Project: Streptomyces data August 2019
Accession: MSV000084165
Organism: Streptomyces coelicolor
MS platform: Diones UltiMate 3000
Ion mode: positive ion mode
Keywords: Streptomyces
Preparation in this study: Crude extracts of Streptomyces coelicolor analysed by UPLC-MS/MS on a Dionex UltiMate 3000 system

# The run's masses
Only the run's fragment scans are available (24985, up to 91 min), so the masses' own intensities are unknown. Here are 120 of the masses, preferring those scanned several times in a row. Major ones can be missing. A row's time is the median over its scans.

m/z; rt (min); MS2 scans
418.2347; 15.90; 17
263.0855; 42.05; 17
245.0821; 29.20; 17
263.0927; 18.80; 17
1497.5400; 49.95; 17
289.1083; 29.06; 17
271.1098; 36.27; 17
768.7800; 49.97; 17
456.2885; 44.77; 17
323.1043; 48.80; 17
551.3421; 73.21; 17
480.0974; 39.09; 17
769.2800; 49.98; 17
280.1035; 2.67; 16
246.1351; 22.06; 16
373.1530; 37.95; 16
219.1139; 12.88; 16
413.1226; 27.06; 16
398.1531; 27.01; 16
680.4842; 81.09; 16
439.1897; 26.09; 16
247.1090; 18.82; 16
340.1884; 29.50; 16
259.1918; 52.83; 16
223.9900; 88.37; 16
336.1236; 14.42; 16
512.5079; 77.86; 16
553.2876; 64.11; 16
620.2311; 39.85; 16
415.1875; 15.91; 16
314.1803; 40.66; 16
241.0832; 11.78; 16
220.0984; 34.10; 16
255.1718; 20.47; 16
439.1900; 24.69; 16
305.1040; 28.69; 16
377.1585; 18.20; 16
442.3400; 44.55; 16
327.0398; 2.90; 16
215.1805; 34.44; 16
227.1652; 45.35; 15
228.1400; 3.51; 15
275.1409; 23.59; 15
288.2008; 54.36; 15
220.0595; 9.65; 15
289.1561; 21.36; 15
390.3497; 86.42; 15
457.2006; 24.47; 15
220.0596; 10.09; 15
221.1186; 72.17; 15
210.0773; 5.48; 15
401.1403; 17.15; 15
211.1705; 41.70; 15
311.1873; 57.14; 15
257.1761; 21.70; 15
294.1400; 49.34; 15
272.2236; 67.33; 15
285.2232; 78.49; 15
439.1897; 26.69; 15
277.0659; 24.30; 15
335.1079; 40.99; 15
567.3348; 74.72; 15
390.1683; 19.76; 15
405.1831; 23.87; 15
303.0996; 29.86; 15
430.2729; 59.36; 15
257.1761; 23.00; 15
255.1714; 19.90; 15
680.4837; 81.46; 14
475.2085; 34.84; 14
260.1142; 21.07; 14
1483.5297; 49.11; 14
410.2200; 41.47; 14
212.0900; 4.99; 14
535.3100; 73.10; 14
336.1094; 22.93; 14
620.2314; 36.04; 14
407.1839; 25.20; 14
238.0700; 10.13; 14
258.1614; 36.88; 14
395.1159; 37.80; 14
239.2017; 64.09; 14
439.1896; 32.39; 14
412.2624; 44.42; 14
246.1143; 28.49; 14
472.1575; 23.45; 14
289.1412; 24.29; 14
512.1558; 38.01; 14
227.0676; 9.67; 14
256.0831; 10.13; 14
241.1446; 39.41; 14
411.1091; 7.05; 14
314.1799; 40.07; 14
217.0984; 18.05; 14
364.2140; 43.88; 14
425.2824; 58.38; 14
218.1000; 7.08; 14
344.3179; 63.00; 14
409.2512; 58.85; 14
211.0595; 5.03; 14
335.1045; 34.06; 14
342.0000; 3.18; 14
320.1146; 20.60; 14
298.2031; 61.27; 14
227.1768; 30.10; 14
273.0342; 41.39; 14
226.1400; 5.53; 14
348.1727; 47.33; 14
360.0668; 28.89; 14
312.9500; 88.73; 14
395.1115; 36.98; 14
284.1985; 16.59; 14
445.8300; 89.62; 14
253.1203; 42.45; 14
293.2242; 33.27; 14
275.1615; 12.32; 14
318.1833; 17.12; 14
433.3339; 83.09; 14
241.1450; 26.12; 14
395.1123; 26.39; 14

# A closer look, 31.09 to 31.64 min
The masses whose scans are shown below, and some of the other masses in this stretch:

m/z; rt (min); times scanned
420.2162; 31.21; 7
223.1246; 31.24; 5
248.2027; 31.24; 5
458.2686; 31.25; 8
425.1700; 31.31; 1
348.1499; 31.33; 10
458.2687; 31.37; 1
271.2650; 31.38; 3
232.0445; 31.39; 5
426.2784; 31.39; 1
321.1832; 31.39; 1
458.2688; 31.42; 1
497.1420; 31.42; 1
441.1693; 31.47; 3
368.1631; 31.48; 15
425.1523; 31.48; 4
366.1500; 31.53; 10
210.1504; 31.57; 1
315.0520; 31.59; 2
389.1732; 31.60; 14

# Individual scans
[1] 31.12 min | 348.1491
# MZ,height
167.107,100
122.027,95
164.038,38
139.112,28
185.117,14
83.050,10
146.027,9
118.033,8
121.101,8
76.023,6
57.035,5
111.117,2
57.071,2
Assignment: Likely formula C15H25NO6S ([M+H]+, ion C15H26NO6S+). Class: Carboxylic acids and derivatives.
Peak formulas, by exact mass: 185.117 = C10H17O3+; 167.107 = C10H15O2+; 164.038 = C5H10NO3S+; 146.027 = C5H8NO2S+; 139.112 = C9H15O+; 122.027 = C3H8NO2S+; 121.101 = C9H13+; 118.033 = C4H8NOS+; 83.050 = C5H7O+; 76.023 = C2H6NS+; 57.035 = C3H5O+

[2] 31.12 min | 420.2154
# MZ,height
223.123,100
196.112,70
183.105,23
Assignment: Candidate ion formulas, none certain: C21H30N3O6+ 0.34.

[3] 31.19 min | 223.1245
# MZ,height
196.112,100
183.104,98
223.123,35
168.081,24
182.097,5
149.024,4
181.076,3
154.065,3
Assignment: Composition C15H15N2+; not identified further.
Peak formulas, by exact mass: 223.123 = C15H15N2+ precursor; 196.112 = C14H14N+ (loss of HCN); 183.104 = C13H13N+•; 182.097 = C13H12N+ (loss of C2H3N); 168.081 = C12H10N+ (loss of C3H5N)

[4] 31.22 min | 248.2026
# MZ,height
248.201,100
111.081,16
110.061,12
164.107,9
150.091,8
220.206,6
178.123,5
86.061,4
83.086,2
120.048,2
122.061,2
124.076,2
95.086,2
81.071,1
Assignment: Composition C16H26NO+; not identified further.
Peak formulas, by exact mass: 248.201 = C16H26NO+ precursor; 220.206 = C15H26N+ (loss of CO); 178.123 = C11H16NO+ (loss of C5H10); 164.107 = C10H14NO+ (loss of C6H12); 150.091 = C9H12NO+ (loss of C7H14); 124.076 = C7H10NO+; 122.061 = C7H8NO+; 111.081 = C7H11O+; 110.061 = C6H8NO+; 95.086 = C7H11+; 86.061 = C4H8NO+; 83.086 = C6H11+; 81.071 = C6H9+

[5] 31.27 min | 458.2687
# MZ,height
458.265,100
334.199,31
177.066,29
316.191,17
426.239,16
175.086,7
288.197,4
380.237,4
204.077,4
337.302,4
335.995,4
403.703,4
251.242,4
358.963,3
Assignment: Ion formula probably C25H36N3O5+.
Peak formulas, by exact mass: 458.265 = C25H36N3O5+ precursor; 426.239 = C24H32N3O4+ (loss of CH4O); 316.191 = C19H26NO3+; 288.197 = C18H26NO2+; 204.077 = C10H10N3O2+; 177.066 = C9H9N2O2+; 175.086 = C10H11N2O+

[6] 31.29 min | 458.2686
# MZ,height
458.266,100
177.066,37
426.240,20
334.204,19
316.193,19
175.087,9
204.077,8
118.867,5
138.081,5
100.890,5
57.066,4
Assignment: Ion formula probably C25H36N3O5+.
Peak formulas, by exact mass: 458.266 = C25H36N3O5+ precursor; 426.240 = C24H32N3O4+ (loss of CH4O); 334.204 = C22H26N2O+•; 316.193 = C19H26NO3+; 204.077 = C10H10N3O2+; 177.066 = C9H9N2O2+; 175.087 = C10H11N2O+

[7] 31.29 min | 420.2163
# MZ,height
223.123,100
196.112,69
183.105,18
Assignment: Candidate ion formulas, none certain: C21H30N3O6+ 0.12.

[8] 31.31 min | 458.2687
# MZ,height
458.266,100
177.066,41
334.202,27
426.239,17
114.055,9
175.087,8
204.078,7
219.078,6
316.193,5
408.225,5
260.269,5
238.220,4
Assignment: Ion formula probably C25H36N3O5+.
Peak formulas, by exact mass: 458.266 = C25H36N3O5+ precursor; 426.239 = C24H32N3O4+ (loss of CH4O); 334.202 = C19H28NO4+; 316.193 = C19H26NO3+; 219.078 = C11H11N2O3+; 204.078 = C10H10N3O2+; 177.066 = C9H9N2O2+; 175.087 = C10H11N2O+; 114.055 = C5H8NO2+

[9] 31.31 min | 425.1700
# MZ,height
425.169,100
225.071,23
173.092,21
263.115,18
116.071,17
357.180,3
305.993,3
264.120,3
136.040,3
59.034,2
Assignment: Losses from the precursor: C6H10O5 to 263.115. Fragments with one fitting formula: 173.092 C7H13N2O3+, 116.071 C5H10NO2+.

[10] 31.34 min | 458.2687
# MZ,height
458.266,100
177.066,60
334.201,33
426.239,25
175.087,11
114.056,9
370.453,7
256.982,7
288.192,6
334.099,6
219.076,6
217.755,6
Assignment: Ion formula probably C25H36N3O5+.
Peak formulas, by exact mass: 458.266 = C25H36N3O5+ precursor; 426.239 = C24H32N3O4+ (loss of CH4O); 334.201 = C19H28NO4+; 288.192 = C13H26N3O4+; 219.076 = C11H11N2O3+; 177.066 = C9H9N2O2+; 175.087 = C10H11N2O+; 114.056 = C5H8NO2+

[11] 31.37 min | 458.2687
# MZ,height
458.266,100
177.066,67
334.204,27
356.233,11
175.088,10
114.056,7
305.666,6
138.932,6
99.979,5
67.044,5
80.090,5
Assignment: Ion formula probably C25H36N3O5+. A better scan would help confirm this.
Peak formulas, by exact mass: 458.266 = C25H36N3O5+ precursor; 356.233 = C21H30N3O2+; 334.204 = C19H28NO4+; 177.066 = C9H9N2O2+; 175.088 = C10H11N2O+; 114.056 = C5H8NO2+

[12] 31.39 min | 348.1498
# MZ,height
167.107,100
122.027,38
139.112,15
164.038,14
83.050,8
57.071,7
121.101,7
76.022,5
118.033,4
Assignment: Likely formula C15H25NO6S ([M+H]+, ion C15H26NO6S+). Class: Carboxylic acids and derivatives.
Peak formulas, by exact mass: 167.107 = C10H15O2+; 164.038 = C5H10NO3S+; 139.112 = C9H15O+; 122.027 = C3H8NO2S+; 121.101 = C9H13+; 118.033 = C4H8NOS+; 83.050 = C5H7O+; 76.022 = C2H6NS+; 57.071 = C4H9+

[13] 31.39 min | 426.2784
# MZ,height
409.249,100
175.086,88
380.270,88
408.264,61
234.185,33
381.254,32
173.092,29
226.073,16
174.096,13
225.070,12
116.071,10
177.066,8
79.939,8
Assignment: Composition C25H36N3O3+; not identified further.
Peak formulas, by exact mass: 409.249 = C25H33N2O3+ (loss of NH3); 408.264 = C25H34N3O2+ (loss of H2O); 381.254 = C24H33N2O2+ (loss of CH3NO); 380.270 = C24H34N3O+ (loss of CH2O2); 234.185 = C15H24NO+; 226.073 = C13H10N2O2+•; 177.066 = C9H9N2O2+; 175.086 = C10H11N2O+; 173.092 = C7H13N2O3+; 116.071 = C5H10NO2+

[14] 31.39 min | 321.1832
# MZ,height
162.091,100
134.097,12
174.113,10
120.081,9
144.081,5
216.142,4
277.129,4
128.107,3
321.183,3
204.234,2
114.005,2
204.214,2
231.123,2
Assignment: Likely formula C17H24N2O4 ([M+H]+, ion C17H25N2O4+). Class: Carboxylic acids and derivatives.
Peak formulas, by exact mass: 321.183 = C17H25N2O4+ precursor; 174.113 = C8H16NO3+; 162.091 = C10H12NO+; 144.081 = C10H10N+; 134.097 = C9H12N+; 120.081 = C8H10N+

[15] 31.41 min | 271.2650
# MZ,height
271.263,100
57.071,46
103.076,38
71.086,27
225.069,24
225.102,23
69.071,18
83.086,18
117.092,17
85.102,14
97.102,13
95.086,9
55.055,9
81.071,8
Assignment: Likely formula C17H34O2 ([M+H]+, ion C17H35O2+). Class: Fatty Acyls.
Peak formulas, by exact mass: 271.263 = C17H35O2+ precursor; 117.092 = C6H13O2+; 103.076 = C5H11O2+; 97.102 = C7H13+; 95.086 = C7H11+; 85.102 = C6H13+; 83.086 = C6H11+; 81.071 = C6H9+; 71.086 = C5H11+; 69.071 = C5H9+; 57.071 = C4H9+; 55.055 = C4H7+
Possible structures for C17H34O2 [M+H]+ (probability): Methyl hexadecanoate, CCCCCCCCCCCCCCCC(=O)OC 0.38; something else 0.62

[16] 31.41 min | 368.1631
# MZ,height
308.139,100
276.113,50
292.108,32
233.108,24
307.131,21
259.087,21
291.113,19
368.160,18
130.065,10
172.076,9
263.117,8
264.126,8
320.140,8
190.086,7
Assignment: Likely formula C20H21N3O4 ([M+H]+, ion C20H22N3O4+).
Peak formulas, by exact mass: 368.160 = C20H22N3O4+ precursor; 320.140 = C19H18N3O2+ (loss of CH4O2); 308.139 = C18H18N3O2+ (loss of C2H4O2); 307.131 = C18H17N3O2+•; 292.108 = C17H14N3O2+ (loss of C3H8O2); 291.113 = C18H15N2O2+ (loss of C2H7NO2); 276.113 = C17H14N3O+ (loss of C3H8O3); 263.117 = C17H15N2O+; 259.087 = C17H11N2O+; 233.108 = C16H13N2+; 190.086 = C11H12NO2+; 172.076 = C11H10NO+; 130.065 = C9H8N+

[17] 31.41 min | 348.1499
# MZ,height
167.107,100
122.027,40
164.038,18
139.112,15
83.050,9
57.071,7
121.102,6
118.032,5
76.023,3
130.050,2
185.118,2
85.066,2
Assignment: Likely formula C15H25NO6S ([M+H]+, ion C15H26NO6S+). Class: Carboxylic acids and derivatives.
Peak formulas, by exact mass: 167.107 = C10H15O2+; 164.038 = C5H10NO3S+; 139.112 = C9H15O+; 122.027 = C3H8NO2S+; 121.102 = C9H13+; 118.032 = C4H8NOS+; 83.050 = C5H7O+; 57.071 = C4H9+

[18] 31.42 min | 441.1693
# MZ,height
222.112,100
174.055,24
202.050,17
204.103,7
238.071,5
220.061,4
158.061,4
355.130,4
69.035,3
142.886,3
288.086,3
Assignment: Ion formula probably C23H25N2O7+.
Peak formulas, by exact mass: 238.071 = C11H12NO5+; 222.112 = C12H16NO3+; 220.061 = C11H10NO4+; 204.103 = C12H14NO2+; 202.050 = C11H8NO3+; 174.055 = C10H8NO2+

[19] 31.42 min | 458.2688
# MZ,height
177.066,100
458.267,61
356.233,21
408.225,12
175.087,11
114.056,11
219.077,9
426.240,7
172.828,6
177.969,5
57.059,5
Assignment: Ion formula probably C25H36N3O5+. A better scan would help confirm this.
Peak formulas, by exact mass: 458.267 = C25H36N3O5+ precursor; 426.240 = C24H32N3O4+ (loss of CH4O); 356.233 = C21H30N3O2+; 219.077 = C11H11N2O3+; 177.066 = C9H9N2O2+; 175.087 = C10H11N2O+; 114.056 = C5H8NO2+

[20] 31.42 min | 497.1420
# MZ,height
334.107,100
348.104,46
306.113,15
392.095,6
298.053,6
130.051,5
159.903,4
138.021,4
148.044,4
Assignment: Ion formula probably C25H25N2O7S+.
Peak formulas, by exact mass: 348.104 = C24H14NO2+; 334.107 = C20H16NO4+; 306.113 = C19H16NO3+; 298.053 = C16H12NO3S+; 130.051 = C5H8NO3+

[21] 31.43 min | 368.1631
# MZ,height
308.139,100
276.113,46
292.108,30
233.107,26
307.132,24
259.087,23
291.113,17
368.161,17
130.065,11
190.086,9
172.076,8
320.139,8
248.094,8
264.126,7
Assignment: Likely formula C20H21N3O4 ([M+H]+, ion C20H22N3O4+).
Peak formulas, by exact mass: 368.161 = C20H22N3O4+ precursor; 320.139 = C19H18N3O2+ (loss of CH4O2); 308.139 = C18H18N3O2+ (loss of C2H4O2); 307.132 = C18H17N3O2+•; 292.108 = C17H14N3O2+ (loss of C3H8O2); 291.113 = C18H15N2O2+ (loss of C2H7NO2); 276.113 = C17H14N3O+ (loss of C3H8O3); 259.087 = C17H11N2O+; 233.107 = C16H13N2+; 190.086 = C11H12NO2+; 172.076 = C11H10NO+; 130.065 = C9H8N+

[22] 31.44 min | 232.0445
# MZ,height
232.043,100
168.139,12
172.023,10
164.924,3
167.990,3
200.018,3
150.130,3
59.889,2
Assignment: Losses from the precursor: CH4O to 200.018, C2H4O2 to 172.023.

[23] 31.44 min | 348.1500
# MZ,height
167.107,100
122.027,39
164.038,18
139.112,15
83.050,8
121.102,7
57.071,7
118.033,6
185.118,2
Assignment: Likely formula C15H25NO6S ([M+H]+, ion C15H26NO6S+). Class: Carboxylic acids and derivatives.
Peak formulas, by exact mass: 167.107 = C10H15O2+; 164.038 = C5H10NO3S+; 139.112 = C9H15O+; 122.027 = C3H8NO2S+; 121.102 = C9H13+; 118.033 = C4H8NOS+; 83.050 = C5H7O+; 57.071 = C4H9+

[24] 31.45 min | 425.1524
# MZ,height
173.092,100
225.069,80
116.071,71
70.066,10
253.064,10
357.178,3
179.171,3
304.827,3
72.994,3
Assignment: Candidate ion formulas, none certain: C18H25N4O6S+ 0.09. Fragments with one fitting formula: 173.092 C7H13N2O3+, 116.071 C5H10NO2+, 70.066 C4H8N+.

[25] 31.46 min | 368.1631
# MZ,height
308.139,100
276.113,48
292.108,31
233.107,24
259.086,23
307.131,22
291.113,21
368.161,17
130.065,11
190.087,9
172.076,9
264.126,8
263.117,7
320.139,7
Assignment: Likely formula C20H21N3O4 ([M+H]+, ion C20H22N3O4+).
Peak formulas, by exact mass: 368.161 = C20H22N3O4+ precursor; 320.139 = C19H18N3O2+ (loss of CH4O2); 308.139 = C18H18N3O2+ (loss of C2H4O2); 307.131 = C18H17N3O2+•; 292.108 = C17H14N3O2+ (loss of C3H8O2); 291.113 = C18H15N2O2+ (loss of C2H7NO2); 276.113 = C17H14N3O+ (loss of C3H8O3); 263.117 = C17H15N2O+; 259.086 = C17H11N2O+; 233.107 = C16H13N2+; 190.087 = C11H12NO2+; 172.076 = C11H10NO+; 130.065 = C9H8N+

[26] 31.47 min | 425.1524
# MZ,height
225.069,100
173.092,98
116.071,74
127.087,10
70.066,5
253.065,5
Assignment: Candidate ion formulas, none certain: C26H21N2O4+ 0.25. Fragments with one fitting formula: 173.092 C7H13N2O3+, 116.071 C5H10NO2+.

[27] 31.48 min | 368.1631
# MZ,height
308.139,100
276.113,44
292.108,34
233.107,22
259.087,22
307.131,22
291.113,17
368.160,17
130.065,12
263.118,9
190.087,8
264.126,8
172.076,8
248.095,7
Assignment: Likely formula C20H21N3O4 ([M+H]+, ion C20H22N3O4+).
Peak formulas, by exact mass: 368.160 = C20H22N3O4+ precursor; 308.139 = C18H18N3O2+ (loss of C2H4O2); 307.131 = C18H17N3O2+•; 292.108 = C17H14N3O2+ (loss of C3H8O2); 291.113 = C18H15N2O2+ (loss of C2H7NO2); 276.113 = C17H14N3O+ (loss of C3H8O3); 263.118 = C17H15N2O+; 259.087 = C17H11N2O+; 233.107 = C16H13N2+; 190.087 = C11H12NO2+; 172.076 = C11H10NO+; 130.065 = C9H8N+

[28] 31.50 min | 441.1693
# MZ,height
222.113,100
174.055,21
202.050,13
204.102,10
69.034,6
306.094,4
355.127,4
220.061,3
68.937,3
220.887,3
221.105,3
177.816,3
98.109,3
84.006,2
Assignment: Ion formula probably C23H25N2O7+.
Peak formulas, by exact mass: 222.113 = C12H16NO3+; 204.102 = C12H14NO2+; 202.050 = C11H8NO3+; 174.055 = C10H8NO2+; 69.034 = C4H5O+

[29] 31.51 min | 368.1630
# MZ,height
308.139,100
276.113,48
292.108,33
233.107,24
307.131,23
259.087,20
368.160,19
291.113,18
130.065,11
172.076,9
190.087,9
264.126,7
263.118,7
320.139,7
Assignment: Likely formula C20H21N3O4 ([M+H]+, ion C20H22N3O4+).
Peak formulas, by exact mass: 368.160 = C20H22N3O4+ precursor; 320.139 = C19H18N3O2+ (loss of CH4O2); 308.139 = C18H18N3O2+ (loss of C2H4O2); 307.131 = C18H17N3O2+•; 292.108 = C17H14N3O2+ (loss of C3H8O2); 291.113 = C18H15N2O2+ (loss of C2H7NO2); 276.113 = C17H14N3O+ (loss of C3H8O3); 263.118 = C17H15N2O+; 259.087 = C17H11N2O+; 233.107 = C16H13N2+; 190.087 = C11H12NO2+; 172.076 = C11H10NO+; 130.065 = C9H8N+

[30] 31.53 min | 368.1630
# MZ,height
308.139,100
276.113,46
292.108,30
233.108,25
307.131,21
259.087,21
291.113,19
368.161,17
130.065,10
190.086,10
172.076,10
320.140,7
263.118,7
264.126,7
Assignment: Likely formula C20H21N3O4 ([M+H]+, ion C20H22N3O4+).
Peak formulas, by exact mass: 368.161 = C20H22N3O4+ precursor; 320.140 = C19H18N3O2+ (loss of CH4O2); 308.139 = C18H18N3O2+ (loss of C2H4O2); 307.131 = C18H17N3O2+•; 292.108 = C17H14N3O2+ (loss of C3H8O2); 291.113 = C18H15N2O2+ (loss of C2H7NO2); 276.113 = C17H14N3O+ (loss of C3H8O3); 263.118 = C17H15N2O+; 259.087 = C17H11N2O+; 233.108 = C16H13N2+; 190.086 = C11H12NO2+; 172.076 = C11H10NO+; 130.065 = C9H8N+

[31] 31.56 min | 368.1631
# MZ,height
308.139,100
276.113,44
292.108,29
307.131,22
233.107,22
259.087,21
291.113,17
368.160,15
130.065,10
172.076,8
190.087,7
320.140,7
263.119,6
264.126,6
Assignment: Likely formula C20H21N3O4 ([M+H]+, ion C20H22N3O4+).
Peak formulas, by exact mass: 368.160 = C20H22N3O4+ precursor; 320.140 = C19H18N3O2+ (loss of CH4O2); 308.139 = C18H18N3O2+ (loss of C2H4O2); 307.131 = C18H17N3O2+•; 292.108 = C17H14N3O2+ (loss of C3H8O2); 291.113 = C18H15N2O2+ (loss of C2H7NO2); 276.113 = C17H14N3O+ (loss of C3H8O3); 263.119 = C17H15N2O+; 259.087 = C17H11N2O+; 233.107 = C16H13N2+; 190.087 = C11H12NO2+; 172.076 = C11H10NO+; 130.065 = C9H8N+

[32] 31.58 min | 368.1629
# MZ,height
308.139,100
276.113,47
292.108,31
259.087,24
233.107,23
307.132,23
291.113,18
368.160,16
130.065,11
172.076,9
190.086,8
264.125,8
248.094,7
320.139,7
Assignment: Likely formula C20H21N3O4 ([M+H]+, ion C20H22N3O4+).
Peak formulas, by exact mass: 368.160 = C20H22N3O4+ precursor; 320.139 = C19H18N3O2+ (loss of CH4O2); 308.139 = C18H18N3O2+ (loss of C2H4O2); 307.132 = C18H17N3O2+•; 292.108 = C17H14N3O2+ (loss of C3H8O2); 291.113 = C18H15N2O2+ (loss of C2H7NO2); 276.113 = C17H14N3O+ (loss of C3H8O3); 264.125 = C14H18NO4+; 259.087 = C17H11N2O+; 233.107 = C16H13N2+; 190.086 = C11H12NO2+; 172.076 = C11H10NO+; 130.065 = C9H8N+

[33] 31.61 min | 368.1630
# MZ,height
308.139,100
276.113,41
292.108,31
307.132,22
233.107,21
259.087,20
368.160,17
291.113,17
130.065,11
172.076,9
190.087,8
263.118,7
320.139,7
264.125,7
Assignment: Likely formula C20H21N3O4 ([M+H]+, ion C20H22N3O4+).
Peak formulas, by exact mass: 368.160 = C20H22N3O4+ precursor; 320.139 = C19H18N3O2+ (loss of CH4O2); 308.139 = C18H18N3O2+ (loss of C2H4O2); 307.132 = C18H17N3O2+•; 292.108 = C17H14N3O2+ (loss of C3H8O2); 291.113 = C18H15N2O2+ (loss of C2H7NO2); 276.113 = C17H14N3O+ (loss of C3H8O3); 264.125 = C14H18NO4+; 263.118 = C17H15N2O+; 259.087 = C17H11N2O+; 233.107 = C16H13N2+; 190.087 = C11H12NO2+; 172.076 = C11H10NO+; 130.065 = C9H8N+

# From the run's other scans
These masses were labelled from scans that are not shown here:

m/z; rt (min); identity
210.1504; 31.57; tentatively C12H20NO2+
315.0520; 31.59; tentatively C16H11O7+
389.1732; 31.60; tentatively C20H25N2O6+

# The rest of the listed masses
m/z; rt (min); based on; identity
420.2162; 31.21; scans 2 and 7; unlabelled
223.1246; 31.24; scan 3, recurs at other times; C15H15N2+ (perhaps background, or a peak's tail)
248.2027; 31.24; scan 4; C16H26NO+
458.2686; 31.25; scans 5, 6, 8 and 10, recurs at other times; tentatively C25H36N3O5+ (perhaps background, or a peak's tail)
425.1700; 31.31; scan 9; unlabelled
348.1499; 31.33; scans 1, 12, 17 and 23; probably C15H25NO6S [M+H]+
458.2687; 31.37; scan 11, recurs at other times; tentatively C25H36N3O5+ (perhaps background, or a peak's tail)
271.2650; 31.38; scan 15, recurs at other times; probably C17H34O2 [M+H]+ (perhaps background, or a peak's tail)
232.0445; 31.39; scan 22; unlabelled
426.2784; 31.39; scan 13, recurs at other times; C25H36N3O3+ (perhaps background, or a peak's tail)
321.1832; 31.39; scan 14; probably C17H24N2O4 [M+H]+
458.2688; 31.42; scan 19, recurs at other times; tentatively C25H36N3O5+ (perhaps background, or a peak's tail)
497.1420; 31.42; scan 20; tentatively C25H25N2O7S+
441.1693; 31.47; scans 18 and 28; tentatively C23H25N2O7+
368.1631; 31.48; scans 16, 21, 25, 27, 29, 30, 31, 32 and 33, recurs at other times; probably C20H21N3O4 [M+H]+ (perhaps background, or a peak's tail)
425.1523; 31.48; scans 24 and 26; unlabelled
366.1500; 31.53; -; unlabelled